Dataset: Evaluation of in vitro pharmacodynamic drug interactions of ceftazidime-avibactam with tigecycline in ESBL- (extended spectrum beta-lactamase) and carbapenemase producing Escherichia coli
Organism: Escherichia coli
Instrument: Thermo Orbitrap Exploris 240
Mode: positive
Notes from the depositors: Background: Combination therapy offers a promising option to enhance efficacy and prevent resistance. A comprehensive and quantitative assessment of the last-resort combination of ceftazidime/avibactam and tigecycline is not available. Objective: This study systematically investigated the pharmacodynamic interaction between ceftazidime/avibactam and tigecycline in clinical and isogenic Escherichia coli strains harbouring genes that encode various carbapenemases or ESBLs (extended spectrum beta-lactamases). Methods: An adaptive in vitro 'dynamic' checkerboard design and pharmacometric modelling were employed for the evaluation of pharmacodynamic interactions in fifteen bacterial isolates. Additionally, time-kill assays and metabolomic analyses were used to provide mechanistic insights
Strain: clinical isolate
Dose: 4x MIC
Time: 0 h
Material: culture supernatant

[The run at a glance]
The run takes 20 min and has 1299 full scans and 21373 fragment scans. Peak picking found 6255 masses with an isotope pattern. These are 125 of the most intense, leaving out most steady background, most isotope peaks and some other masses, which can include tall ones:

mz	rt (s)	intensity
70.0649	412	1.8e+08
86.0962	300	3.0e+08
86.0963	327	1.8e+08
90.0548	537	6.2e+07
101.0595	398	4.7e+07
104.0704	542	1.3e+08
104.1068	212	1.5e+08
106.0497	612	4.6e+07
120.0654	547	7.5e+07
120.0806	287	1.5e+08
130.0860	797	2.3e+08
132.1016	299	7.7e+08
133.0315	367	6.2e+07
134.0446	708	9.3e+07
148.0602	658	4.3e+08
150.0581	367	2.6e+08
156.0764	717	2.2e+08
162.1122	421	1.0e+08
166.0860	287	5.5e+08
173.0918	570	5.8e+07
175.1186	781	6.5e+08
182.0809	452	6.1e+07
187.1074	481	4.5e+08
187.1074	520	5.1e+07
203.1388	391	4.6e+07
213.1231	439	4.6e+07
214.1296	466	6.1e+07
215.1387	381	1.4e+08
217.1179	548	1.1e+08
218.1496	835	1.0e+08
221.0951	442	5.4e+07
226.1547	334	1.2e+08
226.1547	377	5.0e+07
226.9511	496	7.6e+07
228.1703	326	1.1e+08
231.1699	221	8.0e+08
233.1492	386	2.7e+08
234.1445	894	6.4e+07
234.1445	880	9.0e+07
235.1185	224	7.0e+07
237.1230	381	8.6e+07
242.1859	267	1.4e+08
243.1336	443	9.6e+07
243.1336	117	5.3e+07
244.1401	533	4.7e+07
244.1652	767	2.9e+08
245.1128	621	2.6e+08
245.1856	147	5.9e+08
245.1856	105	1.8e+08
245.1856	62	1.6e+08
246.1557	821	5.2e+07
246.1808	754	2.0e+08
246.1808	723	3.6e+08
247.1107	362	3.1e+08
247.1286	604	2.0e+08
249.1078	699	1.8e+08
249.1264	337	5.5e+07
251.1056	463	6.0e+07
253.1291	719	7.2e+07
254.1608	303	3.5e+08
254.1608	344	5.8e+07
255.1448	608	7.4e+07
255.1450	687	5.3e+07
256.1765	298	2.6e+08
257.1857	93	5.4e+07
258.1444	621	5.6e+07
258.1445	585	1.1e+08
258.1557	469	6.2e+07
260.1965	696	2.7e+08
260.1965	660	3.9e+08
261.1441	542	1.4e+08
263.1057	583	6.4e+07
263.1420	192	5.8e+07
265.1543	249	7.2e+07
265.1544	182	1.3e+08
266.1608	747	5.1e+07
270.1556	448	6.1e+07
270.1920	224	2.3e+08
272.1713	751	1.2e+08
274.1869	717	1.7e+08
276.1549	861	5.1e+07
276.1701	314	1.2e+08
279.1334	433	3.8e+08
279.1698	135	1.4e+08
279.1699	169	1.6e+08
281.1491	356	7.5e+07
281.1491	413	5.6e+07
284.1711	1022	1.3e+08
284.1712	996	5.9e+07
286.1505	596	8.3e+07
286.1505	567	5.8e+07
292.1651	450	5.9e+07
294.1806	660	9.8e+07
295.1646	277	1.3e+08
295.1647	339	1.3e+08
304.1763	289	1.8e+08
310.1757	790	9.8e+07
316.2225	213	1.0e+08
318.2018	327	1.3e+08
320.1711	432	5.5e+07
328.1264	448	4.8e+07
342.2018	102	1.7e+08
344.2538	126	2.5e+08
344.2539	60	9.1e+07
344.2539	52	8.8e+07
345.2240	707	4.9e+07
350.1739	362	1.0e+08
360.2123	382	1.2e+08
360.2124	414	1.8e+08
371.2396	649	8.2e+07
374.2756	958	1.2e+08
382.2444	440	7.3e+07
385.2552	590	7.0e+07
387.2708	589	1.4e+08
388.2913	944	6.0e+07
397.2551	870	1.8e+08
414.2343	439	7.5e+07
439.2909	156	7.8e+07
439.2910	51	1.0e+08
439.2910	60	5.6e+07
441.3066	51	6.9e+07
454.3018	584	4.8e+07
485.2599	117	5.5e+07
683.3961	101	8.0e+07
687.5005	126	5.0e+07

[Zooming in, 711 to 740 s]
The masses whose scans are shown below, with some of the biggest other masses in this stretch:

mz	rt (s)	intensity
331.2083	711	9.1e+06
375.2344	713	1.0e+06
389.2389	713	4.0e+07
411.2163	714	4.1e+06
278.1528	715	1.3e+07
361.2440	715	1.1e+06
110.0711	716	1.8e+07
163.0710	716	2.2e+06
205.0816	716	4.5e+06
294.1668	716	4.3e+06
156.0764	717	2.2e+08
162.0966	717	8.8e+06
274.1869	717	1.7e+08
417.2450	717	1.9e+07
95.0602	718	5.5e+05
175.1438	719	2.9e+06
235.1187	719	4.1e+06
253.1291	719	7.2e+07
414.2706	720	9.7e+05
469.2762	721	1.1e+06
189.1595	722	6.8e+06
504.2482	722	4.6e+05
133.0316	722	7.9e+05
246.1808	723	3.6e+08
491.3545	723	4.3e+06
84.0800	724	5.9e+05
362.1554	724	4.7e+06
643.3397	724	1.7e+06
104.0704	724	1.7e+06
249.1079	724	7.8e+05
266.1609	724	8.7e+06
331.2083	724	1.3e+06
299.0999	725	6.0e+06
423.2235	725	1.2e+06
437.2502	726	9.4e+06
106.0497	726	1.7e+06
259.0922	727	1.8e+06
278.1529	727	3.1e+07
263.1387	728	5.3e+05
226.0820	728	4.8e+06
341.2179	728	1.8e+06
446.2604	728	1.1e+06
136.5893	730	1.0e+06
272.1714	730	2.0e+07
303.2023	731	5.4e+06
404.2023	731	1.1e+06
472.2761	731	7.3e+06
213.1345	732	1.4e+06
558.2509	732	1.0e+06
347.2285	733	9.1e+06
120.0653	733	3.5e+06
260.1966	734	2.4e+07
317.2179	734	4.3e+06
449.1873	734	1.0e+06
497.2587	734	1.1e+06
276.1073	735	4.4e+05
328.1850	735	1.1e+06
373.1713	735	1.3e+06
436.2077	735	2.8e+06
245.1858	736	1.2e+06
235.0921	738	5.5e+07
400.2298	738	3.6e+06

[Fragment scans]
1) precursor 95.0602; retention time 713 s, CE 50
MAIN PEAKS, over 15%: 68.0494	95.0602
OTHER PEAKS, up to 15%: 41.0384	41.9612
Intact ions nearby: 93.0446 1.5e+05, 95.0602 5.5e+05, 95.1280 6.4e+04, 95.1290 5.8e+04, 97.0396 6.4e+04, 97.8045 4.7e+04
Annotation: Ion formula C5H7N2+; adduct and structure open. Possibly formed in the source. Confidence 1.00.
Peak assignments: m/z 41.0384 C3H5+ loss of C2H2N2; m/z 68.0494 C4H6N+ loss of HCN; m/z 95.0602 C5H7N2+ (precursor)

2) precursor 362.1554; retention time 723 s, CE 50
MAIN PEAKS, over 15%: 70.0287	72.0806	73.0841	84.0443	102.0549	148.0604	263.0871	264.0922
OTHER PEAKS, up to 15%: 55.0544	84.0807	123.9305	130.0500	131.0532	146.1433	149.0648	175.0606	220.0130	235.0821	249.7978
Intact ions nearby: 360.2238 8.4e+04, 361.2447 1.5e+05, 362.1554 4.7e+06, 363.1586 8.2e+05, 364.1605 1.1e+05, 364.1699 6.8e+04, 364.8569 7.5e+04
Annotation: [M+H]+ of C14H23N3O8; a weak lead is Val-Asp-Glu, CC(C)C(N)C(=O)NC(CC(=O)O)C(=O)NC(CCC(=O)O)C(=O)O or something close to it. Confidence 0.52.
Possible structures for C14H23N3O8 [M+H]+ (probability): Val-Asp-Glu, CC(C)C(N)C(=O)NC(CC(=O)O)C(=O)NC(CCC(=O)O)C(=O)O: 0.34; none of these: 0.66
Peak assignments: m/z 55.0544 C4H7+; m/z 70.0287 C3H4NO+; m/z 72.0806 C4H10N+; m/z 84.0443 C4H6NO+; m/z 84.0807 C5H10N+; m/z 102.0549 C4H8NO2+; m/z 130.0500 C5H8NO3+; m/z 148.0604 C5H10NO4+; m/z 175.0606 C7H11O5+; m/z 263.0871 C9H15N2O7+ loss of C5H9NO

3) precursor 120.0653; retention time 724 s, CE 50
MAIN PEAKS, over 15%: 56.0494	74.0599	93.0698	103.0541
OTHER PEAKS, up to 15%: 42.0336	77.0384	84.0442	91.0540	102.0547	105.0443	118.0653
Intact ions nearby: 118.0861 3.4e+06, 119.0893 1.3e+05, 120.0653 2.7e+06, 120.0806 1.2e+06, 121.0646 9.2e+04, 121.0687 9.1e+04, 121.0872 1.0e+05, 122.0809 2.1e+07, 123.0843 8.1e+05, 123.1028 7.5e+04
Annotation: Ion formula C4H10NO3+; adduct and structure open. Confidence 1.00. Class: Carboxylic acids and derivatives. Possibly formed in the source.
Peak assignments: m/z 42.0336 C2H4N+ loss of C2H6O3; m/z 56.0494 C3H6N+ loss of CH2O2 + H2O; m/z 74.0599 C3H8NO+ loss of CH2O2; m/z 102.0547 C4H8NO2+ loss of H2O

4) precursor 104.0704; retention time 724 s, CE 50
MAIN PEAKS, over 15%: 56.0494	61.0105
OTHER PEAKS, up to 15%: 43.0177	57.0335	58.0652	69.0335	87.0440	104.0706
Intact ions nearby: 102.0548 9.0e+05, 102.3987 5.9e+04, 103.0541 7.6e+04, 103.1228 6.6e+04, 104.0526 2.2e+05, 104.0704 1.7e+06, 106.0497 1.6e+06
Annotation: Ion C4H10NO2+, likely [M+H]+ of C4H9NO2; structure open. Confidence 0.86.
Possible structures for C4H9NO2 [M+H]+ (probability): (3-aminooxetan-3-yl)methanol, NC1(CO)COC1: 0.11; none of these: 0.89
Peak assignments: m/z 56.0494 C3H6N+ loss of CH4O2; m/z 57.0335 C3H5O+ loss of CH5NO; m/z 58.0652 C3H8N+ loss of CH2O2; m/z 69.0335 C4H5O+ loss of H2O + NH3; m/z 87.0440 C4H7O2+ loss of NH3; m/z 104.0706 C4H10NO2+ (precursor)

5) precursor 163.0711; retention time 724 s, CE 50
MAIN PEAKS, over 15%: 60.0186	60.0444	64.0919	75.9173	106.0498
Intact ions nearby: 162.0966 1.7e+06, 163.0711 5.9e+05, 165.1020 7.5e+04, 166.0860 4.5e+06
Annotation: Ion C5H11N2O4+, likely [M+H]+ of C5H10N2O4; structure open. Confidence 0.85.
Possible structures for C5H10N2O4 [M+H]+ (probability): Glycyl-serine, NCC(=O)NC(CO)C(=O)O: 0.38; O=CN(CO)CN(C=O)CO: 0.13; Serylglycine, NC(CO)C(=O)NCC(=O)O: 0.05; none of these: 0.44
Peak assignments: m/z 60.0444 C2H6NO+; m/z 106.0498 C3H8NO3+ loss of C2H3NO

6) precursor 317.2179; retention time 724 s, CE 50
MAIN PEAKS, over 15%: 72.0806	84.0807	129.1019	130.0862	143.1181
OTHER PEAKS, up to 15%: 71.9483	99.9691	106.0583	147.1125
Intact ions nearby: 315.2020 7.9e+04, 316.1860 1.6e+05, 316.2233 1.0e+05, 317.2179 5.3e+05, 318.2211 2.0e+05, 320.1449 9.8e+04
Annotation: By mass alone: 147.1125 C6H15N2O2+, 143.1181 C7H15N2O+, 130.0862 C6H12NO2+, 129.1019 C6H13N2O+, 84.0807 C5H10N+, 72.0806 C4H10N+. Often a marker: 84.0807 (lysine or pipecolate immonium); isomers are possible.

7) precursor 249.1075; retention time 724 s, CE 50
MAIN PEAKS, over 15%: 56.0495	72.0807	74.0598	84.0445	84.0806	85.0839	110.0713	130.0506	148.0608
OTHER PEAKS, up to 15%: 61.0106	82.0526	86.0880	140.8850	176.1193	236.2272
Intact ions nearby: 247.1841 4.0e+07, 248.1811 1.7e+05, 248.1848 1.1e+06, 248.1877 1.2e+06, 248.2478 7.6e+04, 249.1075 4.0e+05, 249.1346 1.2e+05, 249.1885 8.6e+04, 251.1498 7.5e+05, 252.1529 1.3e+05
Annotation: [M+H]+ of C9H16N2O6; a weak lead is Thr-Glu, CC(O)C(N)C(=O)NC(CCC(=O)O)C(=O)O or something close to it. Confidence 0.52. Class: Carboxylic acids and derivatives.
Peak assignments: m/z 56.0495 C3H6N+; m/z 72.0807 C4H10N+; m/z 74.0598 C3H8NO+; m/z 84.0445 C4H6NO+; m/z 84.0806 C5H10N+; m/z 130.0506 C5H8NO3+; m/z 148.0608 C5H10NO4+

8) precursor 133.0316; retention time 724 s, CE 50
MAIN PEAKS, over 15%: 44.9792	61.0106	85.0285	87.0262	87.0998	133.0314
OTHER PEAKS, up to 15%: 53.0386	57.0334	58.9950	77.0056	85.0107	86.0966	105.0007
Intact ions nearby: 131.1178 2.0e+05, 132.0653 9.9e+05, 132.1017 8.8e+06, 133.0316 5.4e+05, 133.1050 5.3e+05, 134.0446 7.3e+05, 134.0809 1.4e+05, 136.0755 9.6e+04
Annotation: Ion C5H9O2S+, likely [M+H]+ of C5H8O2S; structure open. Confidence 0.73.
Possible structures for C5H8O2S [M+H]+ (probability): 3-methylsulfanyloxolan-2-one, CSC1CCOC1=O: 0.19; none of these: 0.81
Peak assignments: m/z 44.9792 CHS+ loss of C4H8O2; m/z 53.0386 C4H5+ loss of CH4O2S; m/z 57.0334 C3H5O+ loss of C2H4OS; m/z 58.9950 C2H3S+ loss of C3H6O2; m/z 61.0106 C2H5S+ loss of C3H4O2; m/z 77.0056 C2H5OS+ loss of C3H4O; m/z 85.0107 C4H5S+ loss of CH4O2; m/z 85.0285 C4H5O2+ loss of CH4S; m/z 87.0262 C4H7S+ loss of CH2O2; m/z 105.0007 C3H5O2S+ loss of C2H4; m/z 133.0314 C5H9O2S+ (precursor)

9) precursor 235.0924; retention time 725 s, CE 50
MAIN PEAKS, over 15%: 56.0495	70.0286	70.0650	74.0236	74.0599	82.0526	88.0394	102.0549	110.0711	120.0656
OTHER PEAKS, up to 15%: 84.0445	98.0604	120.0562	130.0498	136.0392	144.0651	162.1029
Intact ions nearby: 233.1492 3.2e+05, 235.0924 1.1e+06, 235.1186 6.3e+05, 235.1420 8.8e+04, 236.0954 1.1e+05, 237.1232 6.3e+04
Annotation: Ion C8H15N2O6+, likely [M+H]+ of C8H14N2O6; structure open. Confidence 0.99.
Possible structures for C8H14N2O6 [M+H]+ (probability): beta-aspartyl-threonine, CC(O)C(NC(=O)CC(N)C(=O)O)C(=O)O: 0.35; aspartylthreonine, CC(O)C(NC(=O)C(N)CC(=O)O)C(=O)O: 0.06; none of these: 0.59
Peak assignments: m/z 56.0495 C3H6N+; m/z 70.0286 C3H4NO+; m/z 70.0650 C4H8N+; m/z 74.0236 C2H4NO2+; m/z 74.0599 C3H8NO+; m/z 84.0445 C4H6NO+; m/z 88.0394 C3H6NO2+; m/z 98.0604 C5H8NO+; m/z 102.0549 C4H8NO2+; m/z 120.0656 C4H10NO3+; m/z 130.0498 C5H8NO3+; m/z 136.0392 C7H6NO2+; m/z 144.0651 C6H10NO3+ loss of C2H5NO3

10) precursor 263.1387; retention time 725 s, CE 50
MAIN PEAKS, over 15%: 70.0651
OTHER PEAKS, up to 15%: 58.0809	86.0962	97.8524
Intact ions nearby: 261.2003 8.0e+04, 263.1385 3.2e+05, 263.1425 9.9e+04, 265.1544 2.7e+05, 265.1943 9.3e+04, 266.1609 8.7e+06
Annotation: Ion C14H19N2O3+, likely [M+H]+ of C14H18N2O3; structure open. Confidence 0.72.
Possible structures for C14H18N2O3 [M+H]+ (probability): Prolylyphenylalanine, O=C(O)C(Cc1ccccc1)NC(=O)C1CCCN1: 0.29; none of these: 0.71
Peak assignments: m/z 70.0651 C4H8N+; m/z 86.0962 C5H12N+

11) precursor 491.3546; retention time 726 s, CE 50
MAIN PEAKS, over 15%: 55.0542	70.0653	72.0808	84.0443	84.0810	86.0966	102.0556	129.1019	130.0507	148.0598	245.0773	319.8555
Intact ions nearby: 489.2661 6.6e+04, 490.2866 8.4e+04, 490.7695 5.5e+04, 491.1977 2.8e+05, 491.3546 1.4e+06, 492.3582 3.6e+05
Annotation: Ion C22H47N6O6+, likely [2M+H]+ of C11H23N3O3; structure open. Another ion of the same compound would help confirm this. Confidence 0.75.
Peak assignments: m/z 55.0542 C4H7+; m/z 70.0653 C4H8N+; m/z 72.0808 C4H10N+; m/z 84.0443 C4H6NO+; m/z 84.0810 C5H10N+; m/z 86.0966 C5H12N+; m/z 102.0556 C4H8NO2+; m/z 129.1019 C6H13N2O+; m/z 130.0507 C5H8NO3+; m/z 148.0598 C5H10NO4+

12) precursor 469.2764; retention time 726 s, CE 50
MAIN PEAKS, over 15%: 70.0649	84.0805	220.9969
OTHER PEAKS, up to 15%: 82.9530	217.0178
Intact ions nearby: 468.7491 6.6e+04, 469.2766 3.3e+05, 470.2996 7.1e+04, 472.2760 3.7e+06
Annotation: Ion formula C21H37N6O6+; adduct and structure open. Confidence 0.98. Class: Polypeptides. This scan alone may not settle the call.
Peak assignments: m/z 70.0649 C4H8N+; m/z 84.0805 C5H10N+

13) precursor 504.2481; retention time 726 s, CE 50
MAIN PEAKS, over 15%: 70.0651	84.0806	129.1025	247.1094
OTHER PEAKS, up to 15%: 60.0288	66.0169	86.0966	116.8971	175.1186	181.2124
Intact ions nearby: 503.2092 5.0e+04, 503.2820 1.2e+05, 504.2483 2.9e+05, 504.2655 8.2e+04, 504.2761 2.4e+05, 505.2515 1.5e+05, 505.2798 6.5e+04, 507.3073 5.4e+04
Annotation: By mass alone: 129.1025 C6H13N2O+, 86.0966 C5H12N+, 84.0806 C5H10N+, 70.0651 C4H8N+. Often a marker: 84.0806 (lysine or pipecolate immonium), 70.0651 (proline immonium); isomers are possible. Tentative formulas, best first: C29H34N3O5+ 0.37. The spectrum may be mixed.

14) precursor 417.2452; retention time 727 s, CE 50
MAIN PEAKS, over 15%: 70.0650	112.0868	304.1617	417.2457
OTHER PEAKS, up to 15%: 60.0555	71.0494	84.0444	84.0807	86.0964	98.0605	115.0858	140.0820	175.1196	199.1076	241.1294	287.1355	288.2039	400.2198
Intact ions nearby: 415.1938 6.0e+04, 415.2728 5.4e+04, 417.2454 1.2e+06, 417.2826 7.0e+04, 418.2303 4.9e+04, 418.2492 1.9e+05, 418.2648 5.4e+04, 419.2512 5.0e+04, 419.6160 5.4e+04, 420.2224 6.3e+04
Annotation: [M+H]+ of C17H32N6O6; a weak lead is Arg-Glu-Ile, CCC(C)C(NC(=O)C(CCC(=O)O)NC(=O)C(N)CCCN=C(N)N)C(=O)O or something close to it. Confidence 0.52.
Possible structures for C17H32N6O6 [M+H]+ (probability): Arg-Glu-Ile, CCC(C)C(NC(=O)C(CCC(=O)O)NC(=O)C(N)CCCN=C(N)N)C(=O)O: 0.18; Arg-Glu-Leu, CC(C)CC(NC(=O)C(CCC(=O)O)NC(=O)C(N)CCCN=C(N)N)C(=O)O: 0.11; none of these: 0.71
Peak assignments: m/z 70.0650 C4H8N+; m/z 71.0494 C4H7O+; m/z 84.0444 C4H6NO+; m/z 84.0807 C5H10N+; m/z 86.0964 C5H12N+; m/z 112.0868 C5H10N3+; m/z 140.0820 C6H10N3O+; m/z 175.1196 C6H15N4O2+; m/z 241.1294 C10H17N4O3+; m/z 287.1355 C11H19N4O5+; m/z 304.1617 C11H22N5O5+; m/z 417.2457 C17H33N6O6+ (precursor)

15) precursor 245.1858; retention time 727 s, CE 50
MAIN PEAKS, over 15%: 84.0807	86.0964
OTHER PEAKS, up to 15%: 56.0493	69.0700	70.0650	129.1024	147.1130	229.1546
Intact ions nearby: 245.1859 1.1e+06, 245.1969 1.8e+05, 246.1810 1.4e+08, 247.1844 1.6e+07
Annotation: By mass alone: 129.1024 C6H13N2O+, 86.0964 C5H12N+, 84.0807 C5H10N+, 70.0650 C4H8N+. Often a marker: 86.0964 (leucine or isoleucine immonium), 84.0807 (lysine or pipecolate immonium); isomers are possible. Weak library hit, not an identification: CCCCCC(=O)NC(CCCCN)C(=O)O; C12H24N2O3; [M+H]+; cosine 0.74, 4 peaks.

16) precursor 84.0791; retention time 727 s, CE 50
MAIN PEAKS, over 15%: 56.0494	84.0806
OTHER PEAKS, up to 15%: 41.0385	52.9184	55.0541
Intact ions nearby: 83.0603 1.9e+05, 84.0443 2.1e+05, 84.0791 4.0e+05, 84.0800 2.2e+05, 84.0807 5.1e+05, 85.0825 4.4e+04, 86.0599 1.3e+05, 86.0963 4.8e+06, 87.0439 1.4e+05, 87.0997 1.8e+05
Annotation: Ion C5H10N+, likely [M+H]+ of C5H9N; structure open. Confidence 0.86. The spectrum may be mixed.
Possible structures for C5H9N [M+H]+ (probability): Pentanenitrile, CCCCC#N: 0.11; 2-ethyl-3-methyl-2H-azirine, CCC1N=C1C: 0.05; 2-Methylbutyronitrile, CCC(C)C#N: 0.05; none of these: 0.79
Peak assignments: m/z 41.0385 C3H5+ loss of C2H5N; m/z 55.0541 C4H7+ loss of CH3N; m/z 56.0494 C3H6N+ loss of C2H4; m/z 84.0806 C5H10N+ (precursor)

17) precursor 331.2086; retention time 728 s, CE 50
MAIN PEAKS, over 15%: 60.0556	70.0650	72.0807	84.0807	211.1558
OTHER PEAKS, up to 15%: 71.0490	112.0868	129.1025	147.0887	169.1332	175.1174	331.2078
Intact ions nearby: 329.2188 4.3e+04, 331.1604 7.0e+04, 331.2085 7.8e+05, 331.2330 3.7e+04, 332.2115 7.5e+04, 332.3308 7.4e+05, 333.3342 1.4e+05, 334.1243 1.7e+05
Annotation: [M+H]+ of C13H26N6O4; a weak lead is Arg-Val-Gly, CC(C)C(NC(=O)C(N)CCCN=C(N)N)C(=O)NCC(=O)O or something close to it. Confidence 0.51. Class: Carboxylic acids and derivatives.
Possible structures for C13H26N6O4 [M+H]+ (probability): Arg-Val-Gly, CC(C)C(NC(=O)C(N)CCCN=C(N)N)C(=O)NCC(=O)O: 0.40; none of these: 0.60
Peak assignments: m/z 70.0650 C4H8N+; m/z 71.0490 C4H7O+; m/z 72.0807 C4H10N+; m/z 84.0807 C5H10N+; m/z 112.0868 C5H10N3+; m/z 129.1025 C6H13N2O+; m/z 169.1332 C9H17N2O+; m/z 211.1558 C10H19N4O+; m/z 331.2078 C13H27N6O4+ (precursor)

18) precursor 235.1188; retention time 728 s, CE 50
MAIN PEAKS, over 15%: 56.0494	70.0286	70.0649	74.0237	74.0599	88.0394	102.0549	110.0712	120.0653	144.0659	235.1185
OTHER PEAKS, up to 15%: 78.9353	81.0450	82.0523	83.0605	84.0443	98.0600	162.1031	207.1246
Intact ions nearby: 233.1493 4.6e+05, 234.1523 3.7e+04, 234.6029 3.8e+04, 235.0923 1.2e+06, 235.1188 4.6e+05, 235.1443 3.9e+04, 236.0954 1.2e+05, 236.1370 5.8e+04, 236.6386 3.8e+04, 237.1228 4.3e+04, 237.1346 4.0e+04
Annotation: [M+H]+ of C11H14N4O2, probably Cyclo(his-pro), O=C1C(Cc2cnc[nH]2)N=C(O)C2CCCN12. Confidence 0.70. Class: Carboxylic acids and derivatives. The spectrum may be mixed.
Possible structures for C11H14N4O2 [M+H]+ (probability): Cyclo(his-pro), O=C1C(Cc2cnc[nH]2)N=C(O)C2CCCN12: 0.70; CC1CC2NC(=O)C(Cc3cnc[nH]3)N2C1=O (in silico): 0.04; none of these: 0.26
Peak assignments: m/z 56.0494 C3H6N+; m/z 70.0286 C3H4NO+; m/z 70.0649 C4H8N+ pyrrolinium (proline/pyrrolidine immonium); m/z 74.0237 C2H4NO2+; m/z 74.0599 C3H8NO+; m/z 81.0450 C4H5N2+ from *Cc1cnc[nH]1; m/z 83.0605 C4H7N2+ from *Cc1cnc[nH]1; m/z 84.0443 C4H6NO+; m/z 88.0394 C3H6NO2+; m/z 98.0600 C5H8NO+; m/z 102.0549 C4H8NO2+; m/z 110.0712 C5H8N3+ histidine immonium; m/z 162.1031 C9H12N3+ loss of C2H3NO2; m/z 207.1246 C10H15N4O+ loss of CO; m/z 235.1185 C11H15N4O2+ (precursor)

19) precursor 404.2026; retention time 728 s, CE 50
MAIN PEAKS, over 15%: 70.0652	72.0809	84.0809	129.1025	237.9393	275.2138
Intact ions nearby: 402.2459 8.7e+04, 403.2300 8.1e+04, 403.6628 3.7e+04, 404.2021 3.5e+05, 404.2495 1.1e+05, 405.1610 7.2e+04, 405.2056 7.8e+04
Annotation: Tentative formulas, best first: C17H30N3O8+ 0.54. The first would be C17H29N3O8 as [M+H]+. If C17H30N3O8+: assigned ions: 129.1025 C6H13N2O+, 84.0809 C5H10N+, 72.0809 C4H10N+, 70.0652 C4H8N+.

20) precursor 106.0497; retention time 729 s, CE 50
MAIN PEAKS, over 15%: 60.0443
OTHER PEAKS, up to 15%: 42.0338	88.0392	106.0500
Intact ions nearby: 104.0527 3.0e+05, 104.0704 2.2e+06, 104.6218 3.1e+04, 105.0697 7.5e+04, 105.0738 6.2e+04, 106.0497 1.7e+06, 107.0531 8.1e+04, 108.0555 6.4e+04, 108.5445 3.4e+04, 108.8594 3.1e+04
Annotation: [M+H]+ of C3H7NO3, probably SERINE, NC(CO)C(=O)O. Confidence 0.72.
Possible structures for C3H7NO3 [M+H]+ (probability): SERINE, NC(CO)C(=O)O: 0.72; none of these: 0.28
Peak assignments: m/z 42.0338 C2H4N+ loss of CH2O2 + H2O; m/z 60.0443 C2H6NO+ loss of CH2O2; m/z 88.0392 C3H6NO2+ loss of H2O; m/z 106.0500 C3H8NO3+ (precursor)

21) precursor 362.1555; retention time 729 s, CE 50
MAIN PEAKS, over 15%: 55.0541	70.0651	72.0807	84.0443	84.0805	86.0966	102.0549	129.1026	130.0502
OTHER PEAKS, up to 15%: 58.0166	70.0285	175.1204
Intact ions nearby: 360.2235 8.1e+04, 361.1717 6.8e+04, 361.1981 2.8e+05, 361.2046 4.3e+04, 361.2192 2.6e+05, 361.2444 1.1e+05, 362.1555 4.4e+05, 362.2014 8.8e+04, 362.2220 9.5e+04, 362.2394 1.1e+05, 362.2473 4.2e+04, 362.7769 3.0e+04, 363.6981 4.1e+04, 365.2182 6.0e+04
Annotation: [M+H]+ of C14H23N3O8; a weak lead is Val-Asp-Glu, CC(C)C(N)C(=O)NC(CC(=O)O)C(=O)NC(CCC(=O)O)C(=O)O or something close to it. Confidence 0.51. Class: Polypeptides.
Possible structures for C14H23N3O8 [M+H]+ (probability): Val-Asp-Glu, CC(C)C(N)C(=O)NC(CC(=O)O)C(=O)NC(CCC(=O)O)C(=O)O: 0.34; Val-Glu-Asp, CC(C)C(N)C(=O)NC(CCC(=O)O)C(=O)NC(CC(=O)O)C(=O)O: 0.04; none of these: 0.62
Peak assignments: m/z 55.0541 C4H7+; m/z 70.0285 C3H4NO+; m/z 70.0651 C4H8N+; m/z 72.0807 C4H10N+; m/z 84.0443 C4H6NO+; m/z 84.0805 C5H10N+; m/z 86.0966 C5H12N+; m/z 102.0549 C4H8NO2+; m/z 129.1026 C6H13N2O+; m/z 130.0502 C5H8NO3+

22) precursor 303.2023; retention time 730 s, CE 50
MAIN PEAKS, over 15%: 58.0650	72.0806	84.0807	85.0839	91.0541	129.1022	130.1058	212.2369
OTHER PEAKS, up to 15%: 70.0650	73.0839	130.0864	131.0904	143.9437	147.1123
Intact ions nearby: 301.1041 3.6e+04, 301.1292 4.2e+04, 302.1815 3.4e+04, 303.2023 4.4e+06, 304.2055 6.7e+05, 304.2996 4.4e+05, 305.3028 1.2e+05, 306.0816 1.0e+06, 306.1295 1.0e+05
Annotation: Ion C13H27N4O4+, likely [M+H]+ of C13H26N4O4; structure open. This scan alone may not settle the call. Confidence 0.93.
Possible structures for C13H26N4O4 [M+H]+ (probability): Lys-Val-Gly, CC(C)C(NC(=O)C(N)CCCCN)C(=O)NCC(=O)O: 0.09; glycylvalyllysine, CC(C)C(NC(=O)CN)C(=O)NC(CCCCN)C(=O)O: 0.08; none of these: 0.83
Peak assignments: m/z 58.0650 C3H8N+; m/z 70.0650 C4H8N+; m/z 72.0806 C4H10N+; m/z 84.0807 C5H10N+; m/z 91.0541 C7H7+; m/z 129.1022 C6H13N2O+; m/z 130.0864 C6H12NO2+; m/z 147.1123 C6H15N2O2+

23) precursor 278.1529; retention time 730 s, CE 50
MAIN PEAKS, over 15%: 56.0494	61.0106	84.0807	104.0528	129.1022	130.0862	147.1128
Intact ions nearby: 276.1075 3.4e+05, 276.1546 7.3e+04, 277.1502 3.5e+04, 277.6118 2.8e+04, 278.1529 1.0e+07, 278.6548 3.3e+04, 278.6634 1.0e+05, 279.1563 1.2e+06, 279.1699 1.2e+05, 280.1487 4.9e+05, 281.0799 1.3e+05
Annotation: [M+H]+ of C11H23N3O3S; a weak lead is methionyllysine, CSCCC(N)C(=O)NC(CCCCN)C(=O)O or something close to it. Confidence 0.66. Class: Carboxylic acids and derivatives.
Peak assignments: m/z 56.0494 C3H6N+; m/z 61.0106 C2H5S+; m/z 84.0807 C5H10N+; m/z 104.0528 C4H10NS+; m/z 129.1022 C6H13N2O+; m/z 130.0862 C6H12NO2+; m/z 147.1128 C6H15N2O2+

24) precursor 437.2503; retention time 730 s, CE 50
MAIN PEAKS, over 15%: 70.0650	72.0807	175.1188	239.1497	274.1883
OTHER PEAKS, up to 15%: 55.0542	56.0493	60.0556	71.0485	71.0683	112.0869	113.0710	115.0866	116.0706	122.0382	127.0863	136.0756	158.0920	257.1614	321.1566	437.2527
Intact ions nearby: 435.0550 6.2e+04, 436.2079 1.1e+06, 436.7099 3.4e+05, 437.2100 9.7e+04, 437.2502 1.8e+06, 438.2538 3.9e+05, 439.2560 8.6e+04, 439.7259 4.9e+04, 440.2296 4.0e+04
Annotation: [M+H]+ of C20H32N6O5; a weak lead is Val-Arg-Tyr, CC(C)C(N)C(=O)NC(CCCN=C(N)N)C(=O)NC(Cc1ccc(O)cc1)C(=O)O or something close to it. Confidence 0.52.
Possible structures for C20H32N6O5 [M+H]+ (probability): Val-Arg-Tyr, CC(C)C(N)C(=O)NC(CCCN=C(N)N)C(=O)NC(Cc1ccc(O)cc1)C(=O)O: 0.29; none of these: 0.71
Peak assignments: m/z 55.0542 C4H7+; m/z 56.0493 C3H6N+; m/z 70.0650 C4H8N+; m/z 72.0807 C4H10N+; m/z 112.0869 C5H10N3+; m/z 113.0710 C5H9N2O+; m/z 115.0866 C5H11N2O+; m/z 116.0706 C5H10NO2+; m/z 136.0756 C8H10NO+; m/z 158.0920 C6H12N3O2+; m/z 175.1188 C6H15N4O2+; m/z 239.1497 C11H19N4O2+; m/z 257.1614 C11H21N4O3+; m/z 321.1566 C17H23NO5+•; m/z 437.2527 C20H33N6O5+ (precursor)

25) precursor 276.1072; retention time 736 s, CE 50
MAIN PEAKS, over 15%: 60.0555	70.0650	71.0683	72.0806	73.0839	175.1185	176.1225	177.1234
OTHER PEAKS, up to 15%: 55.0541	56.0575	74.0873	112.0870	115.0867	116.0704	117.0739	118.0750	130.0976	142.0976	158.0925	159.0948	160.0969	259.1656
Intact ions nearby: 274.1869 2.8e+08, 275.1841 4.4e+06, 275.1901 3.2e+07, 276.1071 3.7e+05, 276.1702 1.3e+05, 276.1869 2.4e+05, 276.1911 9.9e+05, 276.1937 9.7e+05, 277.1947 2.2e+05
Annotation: By mass alone: 160.0969 C7H14NO3+, 130.0976 C5H12N3O+, 116.0704 C5H10NO2+, 72.0806 C4H10N+, 70.0650 C4H8N+, 55.0541 C4H7+. Often a marker: 70.0650 (proline immonium); isomers are possible. The spectrum may be mixed.

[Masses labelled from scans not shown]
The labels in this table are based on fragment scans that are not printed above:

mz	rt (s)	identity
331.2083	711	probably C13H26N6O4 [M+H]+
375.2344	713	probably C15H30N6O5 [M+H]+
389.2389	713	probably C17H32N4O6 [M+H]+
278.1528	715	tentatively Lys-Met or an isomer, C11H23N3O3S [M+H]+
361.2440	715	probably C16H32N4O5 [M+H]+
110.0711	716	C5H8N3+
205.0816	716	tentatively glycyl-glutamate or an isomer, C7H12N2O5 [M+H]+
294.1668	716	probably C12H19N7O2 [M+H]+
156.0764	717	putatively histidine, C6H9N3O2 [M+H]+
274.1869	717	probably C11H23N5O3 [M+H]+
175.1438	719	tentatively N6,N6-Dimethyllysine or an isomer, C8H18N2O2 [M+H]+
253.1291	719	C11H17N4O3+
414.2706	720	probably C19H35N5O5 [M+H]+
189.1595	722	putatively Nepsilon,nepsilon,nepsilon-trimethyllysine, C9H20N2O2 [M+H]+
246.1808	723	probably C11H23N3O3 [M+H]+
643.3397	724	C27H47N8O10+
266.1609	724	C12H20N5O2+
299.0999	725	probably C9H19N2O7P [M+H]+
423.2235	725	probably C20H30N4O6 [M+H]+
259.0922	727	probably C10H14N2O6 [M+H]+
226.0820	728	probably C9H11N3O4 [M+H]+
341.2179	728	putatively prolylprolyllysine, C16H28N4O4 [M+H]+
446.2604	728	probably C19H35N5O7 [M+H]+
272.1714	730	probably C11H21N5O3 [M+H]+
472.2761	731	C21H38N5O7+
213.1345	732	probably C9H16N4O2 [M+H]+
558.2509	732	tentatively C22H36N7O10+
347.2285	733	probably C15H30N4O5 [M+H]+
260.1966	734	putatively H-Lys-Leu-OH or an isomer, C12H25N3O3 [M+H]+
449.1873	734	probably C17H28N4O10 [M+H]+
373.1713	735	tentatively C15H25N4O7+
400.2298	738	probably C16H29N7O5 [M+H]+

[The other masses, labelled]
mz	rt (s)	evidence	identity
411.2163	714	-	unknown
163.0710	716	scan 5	probably C5H10N2O4 [M+H]+
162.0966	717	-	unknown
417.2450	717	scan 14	tentatively Arg-Glu-Ile or an isomer, C17H32N6O6 [M+H]+
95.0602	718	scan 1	C5H7N2+
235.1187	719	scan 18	likely Cyclo(his-pro), C11H14N4O2 [M+H]+ (the spectrum may be mixed)
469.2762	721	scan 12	probably C21H37N6O6+
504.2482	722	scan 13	unknown
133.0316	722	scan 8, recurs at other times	probably C5H8O2S [M+H]+ (perhaps background, or a peak's tail)
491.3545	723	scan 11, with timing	probably [2M+H]+ of the molecule that gives 246.1808 (C11H23N3O3)
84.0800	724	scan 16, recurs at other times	probably C5H9N [M+H]+ (the spectrum may be mixed) (perhaps background, or a peak's tail)
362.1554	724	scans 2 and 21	tentatively Val-Asp-Glu or an isomer, C14H23N3O8 [M+H]+
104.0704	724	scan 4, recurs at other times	probably C4H9NO2 [M+H]+ (perhaps background, or a peak's tail)
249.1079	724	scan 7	tentatively Thr-Glu or an isomer, C9H16N2O6 [M+H]+
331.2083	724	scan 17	tentatively Arg-Val-Gly or an isomer, C13H26N6O4 [M+H]+
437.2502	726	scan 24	tentatively Val-Arg-Tyr or an isomer, C20H32N6O5 [M+H]+
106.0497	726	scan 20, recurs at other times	likely SERINE, C3H7NO3 [M+H]+ (perhaps background, or a peak's tail)
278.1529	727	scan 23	tentatively methionyllysine or an isomer, C11H23N3O3S [M+H]+
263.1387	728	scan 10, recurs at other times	probably C14H18N2O3 [M+H]+ (perhaps background, or a peak's tail)
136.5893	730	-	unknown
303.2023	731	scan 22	probably C13H26N4O4 [M+H]+
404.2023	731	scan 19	unknown
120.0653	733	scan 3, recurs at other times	C4H10NO3+ (perhaps background, or a peak's tail)
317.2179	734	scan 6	unknown
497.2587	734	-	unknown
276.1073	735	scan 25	unknown
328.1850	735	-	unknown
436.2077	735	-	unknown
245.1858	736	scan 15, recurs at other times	unknown (perhaps background, or a peak's tail)
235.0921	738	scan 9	probably C8H14N2O6 [M+H]+

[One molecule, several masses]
- At 723 s, 2 masses probably come from one molecule, C11H23N3O3: 246.1808 [M+H]+ and 491.3545 [2M+H]+.